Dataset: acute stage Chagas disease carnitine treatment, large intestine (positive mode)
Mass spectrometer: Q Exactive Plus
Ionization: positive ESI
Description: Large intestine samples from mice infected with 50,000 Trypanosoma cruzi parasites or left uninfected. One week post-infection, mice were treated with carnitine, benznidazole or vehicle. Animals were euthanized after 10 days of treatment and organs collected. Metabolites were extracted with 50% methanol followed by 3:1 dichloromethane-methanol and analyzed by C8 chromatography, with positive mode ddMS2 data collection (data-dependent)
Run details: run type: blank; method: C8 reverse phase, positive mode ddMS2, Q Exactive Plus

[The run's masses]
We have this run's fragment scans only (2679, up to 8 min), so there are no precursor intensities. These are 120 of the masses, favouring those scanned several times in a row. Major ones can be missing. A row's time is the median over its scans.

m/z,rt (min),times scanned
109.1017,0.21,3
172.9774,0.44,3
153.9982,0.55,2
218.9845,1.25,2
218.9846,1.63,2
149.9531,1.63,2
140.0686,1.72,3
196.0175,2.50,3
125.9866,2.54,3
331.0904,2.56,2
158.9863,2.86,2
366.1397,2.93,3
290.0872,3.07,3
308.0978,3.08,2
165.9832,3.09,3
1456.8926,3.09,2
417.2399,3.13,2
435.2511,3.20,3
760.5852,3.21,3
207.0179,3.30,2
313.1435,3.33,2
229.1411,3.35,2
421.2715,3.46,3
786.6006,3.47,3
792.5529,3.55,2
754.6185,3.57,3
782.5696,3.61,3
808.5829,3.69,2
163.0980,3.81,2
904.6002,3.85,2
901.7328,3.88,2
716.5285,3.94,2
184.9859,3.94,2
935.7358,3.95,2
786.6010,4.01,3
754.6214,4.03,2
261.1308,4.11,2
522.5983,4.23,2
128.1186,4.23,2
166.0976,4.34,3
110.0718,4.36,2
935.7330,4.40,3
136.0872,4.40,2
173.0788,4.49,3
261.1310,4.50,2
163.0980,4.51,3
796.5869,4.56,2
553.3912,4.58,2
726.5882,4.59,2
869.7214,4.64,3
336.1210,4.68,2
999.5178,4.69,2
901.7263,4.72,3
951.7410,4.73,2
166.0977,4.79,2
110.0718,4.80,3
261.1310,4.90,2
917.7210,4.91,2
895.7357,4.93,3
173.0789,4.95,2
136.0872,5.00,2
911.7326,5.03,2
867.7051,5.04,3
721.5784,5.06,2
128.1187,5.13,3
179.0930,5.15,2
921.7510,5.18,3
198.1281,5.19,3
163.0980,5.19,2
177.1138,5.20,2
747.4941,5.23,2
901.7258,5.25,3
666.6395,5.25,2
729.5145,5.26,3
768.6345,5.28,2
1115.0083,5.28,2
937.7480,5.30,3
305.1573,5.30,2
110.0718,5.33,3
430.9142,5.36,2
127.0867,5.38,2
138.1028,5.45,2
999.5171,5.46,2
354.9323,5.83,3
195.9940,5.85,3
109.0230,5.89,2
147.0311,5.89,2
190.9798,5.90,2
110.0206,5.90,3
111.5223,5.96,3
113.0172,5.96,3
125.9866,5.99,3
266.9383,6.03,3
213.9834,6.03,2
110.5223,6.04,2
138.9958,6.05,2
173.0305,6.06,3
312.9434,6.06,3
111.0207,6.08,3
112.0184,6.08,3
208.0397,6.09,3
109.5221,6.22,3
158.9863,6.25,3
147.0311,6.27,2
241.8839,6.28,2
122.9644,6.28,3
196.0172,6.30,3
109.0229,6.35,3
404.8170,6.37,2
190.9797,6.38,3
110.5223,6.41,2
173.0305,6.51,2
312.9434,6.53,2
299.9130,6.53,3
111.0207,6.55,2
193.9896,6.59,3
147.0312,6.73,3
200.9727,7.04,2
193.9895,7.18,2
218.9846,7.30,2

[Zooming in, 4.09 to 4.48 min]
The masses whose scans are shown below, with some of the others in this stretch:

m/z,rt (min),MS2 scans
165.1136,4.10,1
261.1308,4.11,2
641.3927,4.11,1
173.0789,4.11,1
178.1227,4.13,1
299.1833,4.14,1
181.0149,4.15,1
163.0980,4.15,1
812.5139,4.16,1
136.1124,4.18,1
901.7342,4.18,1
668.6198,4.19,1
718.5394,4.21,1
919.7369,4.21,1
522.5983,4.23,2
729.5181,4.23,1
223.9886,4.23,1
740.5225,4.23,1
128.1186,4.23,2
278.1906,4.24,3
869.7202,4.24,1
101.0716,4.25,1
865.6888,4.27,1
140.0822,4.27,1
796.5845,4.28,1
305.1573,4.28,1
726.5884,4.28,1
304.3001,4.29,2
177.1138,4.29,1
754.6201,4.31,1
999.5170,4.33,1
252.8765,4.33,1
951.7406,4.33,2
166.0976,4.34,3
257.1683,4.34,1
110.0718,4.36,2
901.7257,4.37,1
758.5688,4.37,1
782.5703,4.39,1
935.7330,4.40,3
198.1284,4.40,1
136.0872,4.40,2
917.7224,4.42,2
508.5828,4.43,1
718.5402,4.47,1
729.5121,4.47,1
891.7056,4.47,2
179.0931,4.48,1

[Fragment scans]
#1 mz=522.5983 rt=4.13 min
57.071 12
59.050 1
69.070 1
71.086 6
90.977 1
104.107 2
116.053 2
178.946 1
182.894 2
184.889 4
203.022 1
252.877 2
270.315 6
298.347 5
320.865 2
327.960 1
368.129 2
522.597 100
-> Ion formula C36H76N+; adduct and structure open. Confidence 0.95. Class: Organonitrogen compounds.
Ranked candidates for C36H75N [M+H]+: 0.07 N,N-Didodecyl-1-dodecanamine, CCCCCCCCCCCCN(CCCCCCCCCCCC)CCCCCCCCCCCC; 0.04 16-methyl-N-(16-methylheptadecyl)heptadecan-1-amine, CC(C)CCCCCCCCCCCCCCCNCCCCCCCCCCCCCCCC(C)C; 0.89 not listed
Annotated peaks: 57.071 = C4H9+; 69.070 = C5H9+; 71.086 = C5H11+; 270.315 = C18H40N+; 298.347 = C20H44N+; 522.597 = precursor

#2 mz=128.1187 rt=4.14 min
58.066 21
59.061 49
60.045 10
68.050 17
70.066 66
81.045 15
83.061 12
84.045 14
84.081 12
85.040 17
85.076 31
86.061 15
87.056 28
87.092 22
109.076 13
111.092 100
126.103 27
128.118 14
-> Ion formula C6H14N3+; adduct and structure open. Confidence 1.00.
Annotated peaks: 58.066 = C3H8N+ (loss of C3H6N2); 59.061 = C2H7N2+ (loss of C4H7N); 68.050 = C4H6N+ (loss of C2H8N2); 70.066 = C4H8N+ (loss of C2H6N2); 83.061 = C4H7N2+ (loss of C2H7N); 84.081 = C5H10N+ (loss of CH4N2); 85.076 = C4H9N2+ (loss of C2H5N); 87.092 = C4H11N2+ (loss of C2H3N); 111.092 = C6H11N2+ (loss of NH3); 128.118 = precursor

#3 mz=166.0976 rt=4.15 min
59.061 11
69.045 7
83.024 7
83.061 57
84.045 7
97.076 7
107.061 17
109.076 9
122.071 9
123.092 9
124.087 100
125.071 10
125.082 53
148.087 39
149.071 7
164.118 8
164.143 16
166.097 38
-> Ion C8H12N3O+, likely [M+H]+ of C8H11N3O; structure open. Confidence 0.85.
Ranked candidates for C8H11N3O [M+H]+: 0.09 N-(2,5-dimethylpyrimidin-4-yl)acetamide, CC(=O)Nc1nc(C)ncc1C (in silico); 0.04 CC(=O)Nc1cnc(C)nc1C (in silico); 0.04 CC(=O)Nc1nc(C)cnc1C (in silico); 0.83 not listed
Annotated peaks: 59.061 = C2H7N2+; 69.045 = C3H5N2+ (loss of C5H7NO); 83.024 = C3H3N2O+ (loss of C5H9N); 83.061 = C4H7N2+ (loss of C4H5NO); 84.045 = C4H6NO+ (loss of C4H6N2); 97.076 = C5H9N2+ (loss of C3H3NO); 107.061 = C6H7N2+ (loss of C2H5NO); 109.076 = C6H9N2+ (loss of C2H3NO); 122.071 = C6H8N3+ (loss of C2H4O); 123.092 = C7H11N2+ (loss of HNCO); 124.087 = C6H10N3+ (loss of C2H2O); 125.071 = C6H9N2O+ (loss of C2H3N); 148.087 = C8H10N3+ (loss of H2O); 149.071 = C8H9N2O+ (loss of NH3); 166.097 = precursor

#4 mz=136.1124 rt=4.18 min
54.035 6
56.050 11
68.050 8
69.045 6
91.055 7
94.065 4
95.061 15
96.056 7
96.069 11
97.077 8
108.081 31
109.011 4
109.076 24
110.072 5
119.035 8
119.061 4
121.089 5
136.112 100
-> Ion formula probably C9H14N+.

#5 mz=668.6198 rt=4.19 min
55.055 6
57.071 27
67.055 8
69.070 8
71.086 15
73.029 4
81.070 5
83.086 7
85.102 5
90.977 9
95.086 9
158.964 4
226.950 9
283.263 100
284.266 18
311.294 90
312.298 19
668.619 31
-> Ion formula probably C41H82NO5+.
Annotated peaks: 55.055 = C4H7+; 57.071 = C4H9+; 67.055 = C5H7+; 69.070 = C5H9+; 71.086 = C5H11+; 81.070 = C6H9+; 83.086 = C6H11+; 85.102 = C6H13+; 95.086 = C7H11+; 283.263 = C18H35O2+; 311.294 = C20H39O2+; 668.619 = precursor

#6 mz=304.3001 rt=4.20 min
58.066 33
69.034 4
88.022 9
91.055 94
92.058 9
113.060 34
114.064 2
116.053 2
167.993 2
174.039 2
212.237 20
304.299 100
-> [M]+ of C21H38N: Benzododecinium, CCCCCCCCCCCC[N+](C)(C)Cc1ccccc1, or an isomer much like it. Confidence 0.95.
Annotated peaks: 58.066 = C3H8N+; 91.055 = C7H7+; 212.237 = C14H30N+ (loss of C7H8); 304.299 = precursor

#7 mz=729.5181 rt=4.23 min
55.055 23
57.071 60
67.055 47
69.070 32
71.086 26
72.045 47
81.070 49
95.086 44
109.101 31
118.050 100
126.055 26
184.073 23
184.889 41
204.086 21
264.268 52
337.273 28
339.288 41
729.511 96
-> Small ions: 126.055 C6H8NO2+, 118.050 C4H8NO3+, 109.101 C8H13+, 95.086 C7H11+, 81.070 C6H9+, 72.045 C3H6NO+, 71.086 C5H11+, 69.070 C5H9+, 67.055 C5H7+, 57.071 C4H9+, 55.055 C4H7+.

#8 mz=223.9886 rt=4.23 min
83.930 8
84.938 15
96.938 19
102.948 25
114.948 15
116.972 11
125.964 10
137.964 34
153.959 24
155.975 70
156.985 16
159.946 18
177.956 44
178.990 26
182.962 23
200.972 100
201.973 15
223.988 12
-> Reads as inorganic or metal-containing ion. Confidence 0.80.

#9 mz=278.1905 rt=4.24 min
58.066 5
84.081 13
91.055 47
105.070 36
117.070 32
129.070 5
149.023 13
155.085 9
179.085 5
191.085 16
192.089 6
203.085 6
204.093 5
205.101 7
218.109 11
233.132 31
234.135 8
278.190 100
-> Ion formula C20H24N+; adduct and structure open. Confidence 1.00. Class: Dibenzocycloheptenes.
Annotated peaks: 58.066 = C3H8N+; 84.081 = C5H10N+; 91.055 = C7H7+; 105.070 = C8H9+; 117.070 = C9H9+; 129.070 = C10H9+; 155.085 = C12H11+; 191.085 = C15H11+ (loss of C5H13N); 204.093 = C16H12+•; 205.101 = C16H13+ (loss of C4H11N); 218.109 = C17H14+•; 233.132 = C18H17+ (loss of C2H7N); 278.190 = precursor

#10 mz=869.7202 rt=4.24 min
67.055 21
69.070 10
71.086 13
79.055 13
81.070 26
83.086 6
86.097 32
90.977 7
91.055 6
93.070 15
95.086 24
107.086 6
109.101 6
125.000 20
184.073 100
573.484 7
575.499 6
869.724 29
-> Small ions: 109.101 C8H13+, 107.086 C8H11+, 95.086 C7H11+, 93.070 C7H9+, 91.055 C7H7+, 86.097 C5H12N+, 83.086 C6H11+, 81.070 C6H9+, 79.055 C6H7+, 71.086 C5H11+, 69.070 C5H9+, 67.055 C5H7+.

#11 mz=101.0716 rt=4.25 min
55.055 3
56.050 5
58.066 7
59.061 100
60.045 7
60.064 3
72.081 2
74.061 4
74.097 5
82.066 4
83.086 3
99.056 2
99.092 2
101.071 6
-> Ion C4H9N2O+, likely [M+H]+ of C4H8N2O; structure open. Confidence 0.80.
Annotated peaks: 56.050 = C3H6N+ (loss of CH3NO); 58.066 = C3H8N+ (loss of HNCO); 59.061 = C2H7N2+ (loss of C2H2O); 60.045 = C2H6NO+ (loss of C2H3N); 101.071 = precursor

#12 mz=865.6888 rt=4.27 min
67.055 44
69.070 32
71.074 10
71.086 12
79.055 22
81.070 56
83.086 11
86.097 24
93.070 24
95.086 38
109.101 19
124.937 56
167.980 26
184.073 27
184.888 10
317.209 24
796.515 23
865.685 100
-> Small ions: 109.101 C8H13+, 95.086 C7H11+, 93.070 C7H9+, 86.097 C5H12N+, 83.086 C6H11+, 81.070 C6H9+, 79.055 C6H7+, 71.086 C5H11+, 69.070 C5H9+, 67.055 C5H7+.

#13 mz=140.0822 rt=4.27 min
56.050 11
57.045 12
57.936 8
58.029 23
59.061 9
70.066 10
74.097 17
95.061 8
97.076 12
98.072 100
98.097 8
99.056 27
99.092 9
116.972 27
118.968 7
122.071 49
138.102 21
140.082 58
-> Ion formula C6H10N3O+; adduct and structure open. Confidence 0.99.
Annotated peaks: 56.050 = C3H6N+ (loss of C3H4N2O); 57.045 = C2H5N2+ (loss of C4H5NO); 58.029 = C2H4NO+ (loss of C4H6N2); 59.061 = C2H7N2+ (loss of C4H3NO); 70.066 = C4H8N+ (loss of C2H2N2O); 95.061 = C5H7N2+ (loss of CH3NO); 97.076 = C5H9N2+ (loss of HNCO); 98.072 = C4H8N3+ (loss of C2H2O); 99.056 = C4H7N2O+ (loss of C2H3N); 122.071 = C6H8N3+ (loss of H2O); 140.082 = precursor

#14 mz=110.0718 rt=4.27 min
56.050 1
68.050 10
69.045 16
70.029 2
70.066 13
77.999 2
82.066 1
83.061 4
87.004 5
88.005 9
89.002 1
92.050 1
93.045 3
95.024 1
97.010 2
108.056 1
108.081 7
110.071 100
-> Ion formula C5H8N3+; adduct and structure open. Confidence 1.00.
Annotated peaks: 56.050 = C3H6N+ (loss of C2H2N2); 68.050 = C4H6N+ (loss of CH2N2); 69.045 = C3H5N2+ (loss of C2H3N); 70.066 = C4H8N+ (loss of CN2); 83.061 = C4H7N2+ (loss of HCN); 93.045 = C5H5N2+ (loss of NH3); 110.071 = precursor

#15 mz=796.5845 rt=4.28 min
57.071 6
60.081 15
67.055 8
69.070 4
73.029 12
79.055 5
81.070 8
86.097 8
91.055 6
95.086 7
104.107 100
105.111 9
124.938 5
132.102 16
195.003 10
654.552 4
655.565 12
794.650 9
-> A weak lead: PE 40:4, C45H82NO8P, [M+H]+. Confidence 0.50.
Annotated peaks: 57.071 = C4H9+; 60.081 = C3H10N+; 67.055 = C5H7+; 69.070 = C5H9+; 73.029 = C3H5O2+; 79.055 = C6H7+; 81.070 = C6H9+; 86.097 = C5H12N+; 91.055 = C7H7+; 95.086 = C7H11+; 104.107 = C5H14NO+; 132.102 = C6H14NO2+; 655.565 = C43H75O4+

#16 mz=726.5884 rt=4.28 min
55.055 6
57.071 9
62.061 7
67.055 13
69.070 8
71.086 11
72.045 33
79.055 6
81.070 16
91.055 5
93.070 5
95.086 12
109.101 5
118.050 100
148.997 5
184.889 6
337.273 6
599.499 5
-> A weak lead: HexCer 36:2;O2, C42H79NO8, [M+H]+. The call may need more than this one scan. Confidence 0.57.
Annotated peaks: 55.055 = C4H7+; 57.071 = C4H9+; 62.061 = C2H8NO+; 67.055 = C5H7+; 69.070 = C5H9+; 71.086 = C5H11+; 72.045 = C3H6NO+; 79.055 = C6H7+; 81.070 = C6H9+; 91.055 = C7H7+; 93.070 = C7H9+; 95.086 = C7H11+; 109.101 = C8H13+; 118.050 = C4H8NO3+; 337.273 = C21H37O3+

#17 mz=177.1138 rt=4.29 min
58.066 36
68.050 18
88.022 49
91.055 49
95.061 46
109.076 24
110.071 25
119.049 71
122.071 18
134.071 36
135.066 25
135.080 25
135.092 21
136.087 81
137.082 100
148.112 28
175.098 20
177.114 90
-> Ion formula C9H13N4+; adduct and structure open. Confidence 0.94.
Annotated peaks: 58.066 = C3H8N+; 68.050 = C4H6N+; 91.055 = C7H7+ (loss of C2H6N4); 95.061 = C5H7N2+ (loss of C4H6N2); 109.076 = C6H9N2+ (loss of C3H4N2); 110.071 = C5H8N3+ (loss of C4H5N); 122.071 = C6H8N3+ (loss of C3H5N); 134.071 = C7H8N3+ (loss of C2H5N); 135.066 = C6H7N4+ (loss of C3H6); 135.092 = C8H11N2+ (loss of CH2N2); 136.087 = C7H10N3+ (loss of C2H3N); 137.082 = C6H9N4+ (loss of C3H4); 177.114 = precursor

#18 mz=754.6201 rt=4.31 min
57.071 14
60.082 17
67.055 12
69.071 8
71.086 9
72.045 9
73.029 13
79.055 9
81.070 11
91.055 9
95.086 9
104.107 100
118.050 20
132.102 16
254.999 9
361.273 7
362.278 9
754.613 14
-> Ion formula probably C44H84NO8+.
Annotated peaks: 57.071 = C4H9+; 60.082 = C3H10N+; 67.055 = C5H7+; 69.071 = C5H9+; 71.086 = C5H11+; 72.045 = C3H6NO+; 73.029 = C3H5O2+; 79.055 = C6H7+; 81.070 = C6H9+; 91.055 = C7H7+; 95.086 = C7H11+; 104.107 = C5H14NO+; 118.050 = C4H8NO3+; 132.102 = C6H14NO2+; 361.273 = C23H37O3+; 754.613 = precursor

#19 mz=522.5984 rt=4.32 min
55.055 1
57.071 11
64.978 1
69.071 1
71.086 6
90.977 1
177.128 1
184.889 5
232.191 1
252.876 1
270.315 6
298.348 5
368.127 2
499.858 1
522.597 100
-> Ion formula C36H76N+; adduct and structure open. Confidence 1.00.
Annotated peaks: 55.055 = C4H7+; 57.071 = C4H9+; 69.071 = C5H9+; 71.086 = C5H11+; 298.348 = C20H44N+; 522.597 = precursor

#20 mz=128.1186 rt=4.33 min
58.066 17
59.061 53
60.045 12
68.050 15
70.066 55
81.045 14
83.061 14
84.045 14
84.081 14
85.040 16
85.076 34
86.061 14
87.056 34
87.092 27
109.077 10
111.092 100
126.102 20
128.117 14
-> Ion formula C6H14N3+; adduct and structure open. Confidence 0.99.
Annotated peaks: 58.066 = C3H8N+ (loss of C3H6N2); 59.061 = C2H7N2+ (loss of C4H7N); 68.050 = C4H6N+ (loss of C2H8N2); 70.066 = C4H8N+ (loss of C2H6N2); 83.061 = C4H7N2+ (loss of C2H7N); 84.081 = C5H10N+ (loss of CH4N2); 85.076 = C4H9N2+ (loss of C2H5N); 87.092 = C4H11N2+ (loss of C2H3N); 111.092 = C6H11N2+ (loss of NH3); 128.117 = precursor

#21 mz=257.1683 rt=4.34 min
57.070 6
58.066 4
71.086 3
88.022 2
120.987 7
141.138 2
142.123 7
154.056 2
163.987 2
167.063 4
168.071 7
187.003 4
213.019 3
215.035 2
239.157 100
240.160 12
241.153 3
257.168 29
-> Ion formula probably C13H25N2OS+. Confidence 0.50.
Annotated peaks: 57.070 = C4H9+; 58.066 = C3H8N+; 142.123 = C8H16NO+; 239.157 = C13H23N2S+ (loss of H2O); 257.168 = precursor

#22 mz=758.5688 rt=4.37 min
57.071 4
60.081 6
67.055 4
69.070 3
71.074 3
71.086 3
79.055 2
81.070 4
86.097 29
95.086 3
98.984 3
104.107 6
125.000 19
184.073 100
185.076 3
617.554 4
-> Fragments are those of a phosphatidylcholine. Mass fits PC 34:2, C42H80NO8P, as [M+H]+.
Annotated peaks: 60.081 = C3H10N+; 86.097 = C5H12N+; 104.107 = C5H14NO+; 125.000 = C2H6O4P+; 184.073 = C5H15NO4P+

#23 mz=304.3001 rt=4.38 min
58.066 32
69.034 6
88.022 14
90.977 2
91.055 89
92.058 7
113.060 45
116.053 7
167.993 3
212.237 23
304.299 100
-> [M]+ of C21H38N: Benzododecinium, CCCCCCCCCCCC[N+](C)(C)Cc1ccccc1, or an isomer much like it. Confidence 0.96. Class: Benzene and substituted derivatives.
Annotated peaks: 58.066 = C3H8N+; 91.055 = C7H7+; 212.237 = C14H30N+ (loss of C7H8); 304.299 = precursor

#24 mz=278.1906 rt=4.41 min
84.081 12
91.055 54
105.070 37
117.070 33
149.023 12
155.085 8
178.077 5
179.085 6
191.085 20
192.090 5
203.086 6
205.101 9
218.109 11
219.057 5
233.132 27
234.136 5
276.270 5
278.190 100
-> Ion formula C20H24N+; adduct and structure open. Confidence 1.00. Class: Dibenzocycloheptenes.
Annotated peaks: 84.081 = C5H10N+; 91.055 = C7H7+; 105.070 = C8H9+; 117.070 = C9H9+; 155.085 = C12H11+; 179.085 = C14H11+ (loss of C6H13N); 191.085 = C15H11+ (loss of C5H13N); 205.101 = C16H13+ (loss of C4H11N); 218.109 = C17H14+•; 233.132 = C18H17+ (loss of C2H7N); 278.190 = precursor

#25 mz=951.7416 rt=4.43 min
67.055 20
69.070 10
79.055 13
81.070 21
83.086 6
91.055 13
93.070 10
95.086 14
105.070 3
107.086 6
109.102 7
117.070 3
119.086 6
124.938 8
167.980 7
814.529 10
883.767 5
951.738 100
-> Ion formula probably C61H100NaO6+.
Annotated peaks: 67.055 = C5H7+; 69.070 = C5H9+; 79.055 = C6H7+; 81.070 = C6H9+; 83.086 = C6H11+; 91.055 = C7H7+; 93.070 = C7H9+; 95.086 = C7H11+; 105.070 = C8H9+; 107.086 = C8H11+; 109.102 = C8H13+; 117.070 = C9H9+; 119.086 = C9H11+; 951.738 = precursor

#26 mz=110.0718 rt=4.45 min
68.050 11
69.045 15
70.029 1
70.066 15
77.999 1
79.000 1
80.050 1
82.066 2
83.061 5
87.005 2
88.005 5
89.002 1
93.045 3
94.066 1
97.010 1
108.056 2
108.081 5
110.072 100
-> Ion formula C5H8N3+; adduct and structure open. Confidence 1.00.
Annotated peaks: 68.050 = C4H6N+ (loss of CH2N2); 69.045 = C3H5N2+ (loss of C2H3N); 70.066 = C4H8N+ (loss of CN2); 83.061 = C4H7N2+ (loss of HCN); 93.045 = C5H5N2+ (loss of NH3); 110.072 = precursor

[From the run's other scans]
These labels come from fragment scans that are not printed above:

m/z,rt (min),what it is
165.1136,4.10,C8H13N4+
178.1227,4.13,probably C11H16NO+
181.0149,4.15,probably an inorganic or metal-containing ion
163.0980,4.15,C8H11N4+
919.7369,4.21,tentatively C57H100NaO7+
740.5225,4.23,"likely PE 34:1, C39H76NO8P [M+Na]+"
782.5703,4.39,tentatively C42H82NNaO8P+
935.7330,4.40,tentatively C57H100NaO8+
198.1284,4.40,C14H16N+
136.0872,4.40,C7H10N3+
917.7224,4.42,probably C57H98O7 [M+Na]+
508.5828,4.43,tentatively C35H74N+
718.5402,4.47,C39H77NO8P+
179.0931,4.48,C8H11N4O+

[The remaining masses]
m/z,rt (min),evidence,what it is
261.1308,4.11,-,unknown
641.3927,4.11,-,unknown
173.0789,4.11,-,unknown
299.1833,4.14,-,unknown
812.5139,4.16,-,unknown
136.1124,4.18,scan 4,tentatively C9H14N+
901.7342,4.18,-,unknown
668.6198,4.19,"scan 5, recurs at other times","tentatively C41H82NO5+ (perhaps background, or a peak's tail)"
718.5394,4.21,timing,probably [M+H]+ of the molecule that gives 740.5225 (likely PE 34:1)
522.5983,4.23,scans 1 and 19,C36H76N+
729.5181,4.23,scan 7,unknown
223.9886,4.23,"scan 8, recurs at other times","probably an inorganic or metal-containing ion (perhaps background, or a peak's tail)"
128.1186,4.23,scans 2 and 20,C6H14N3+
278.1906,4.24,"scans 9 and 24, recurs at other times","C20H24N+ (perhaps background, or a peak's tail)"
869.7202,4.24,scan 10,unknown
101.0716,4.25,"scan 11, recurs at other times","probably C4H8N2O [M+H]+ (perhaps background, or a peak's tail)"
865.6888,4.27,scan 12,unknown
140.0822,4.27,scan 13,C6H10N3O+
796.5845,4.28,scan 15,"tentatively PE 40:4, C45H82NO8P [M+H]+"
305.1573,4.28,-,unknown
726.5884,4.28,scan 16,"tentatively HexCer 36:2;O2, C42H79NO8 [M+H]+"
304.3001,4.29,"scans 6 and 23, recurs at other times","Benzododecinium or an isomer, C21H38N [M]+, usually a lab contaminant (perhaps background, or a peak's tail)"
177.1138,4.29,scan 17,C9H13N4+
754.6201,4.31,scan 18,tentatively C44H84NO8+
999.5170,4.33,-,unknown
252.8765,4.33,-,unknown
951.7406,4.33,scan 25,tentatively C61H100NaO6+
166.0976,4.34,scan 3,probably C8H11N3O [M+H]+
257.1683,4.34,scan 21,tentatively C13H25N2OS+
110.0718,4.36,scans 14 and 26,C5H8N3+
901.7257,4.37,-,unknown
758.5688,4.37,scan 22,"PC 34:2, C42H80NO8P [M+H]+"
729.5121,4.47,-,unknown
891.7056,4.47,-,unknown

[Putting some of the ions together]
- At 4.23 min, 2 masses probably come from one molecule, likely PE 34:1 (C39H76NO8P): 740.5225 [M+Na]+ and 718.5394 [M+H]+.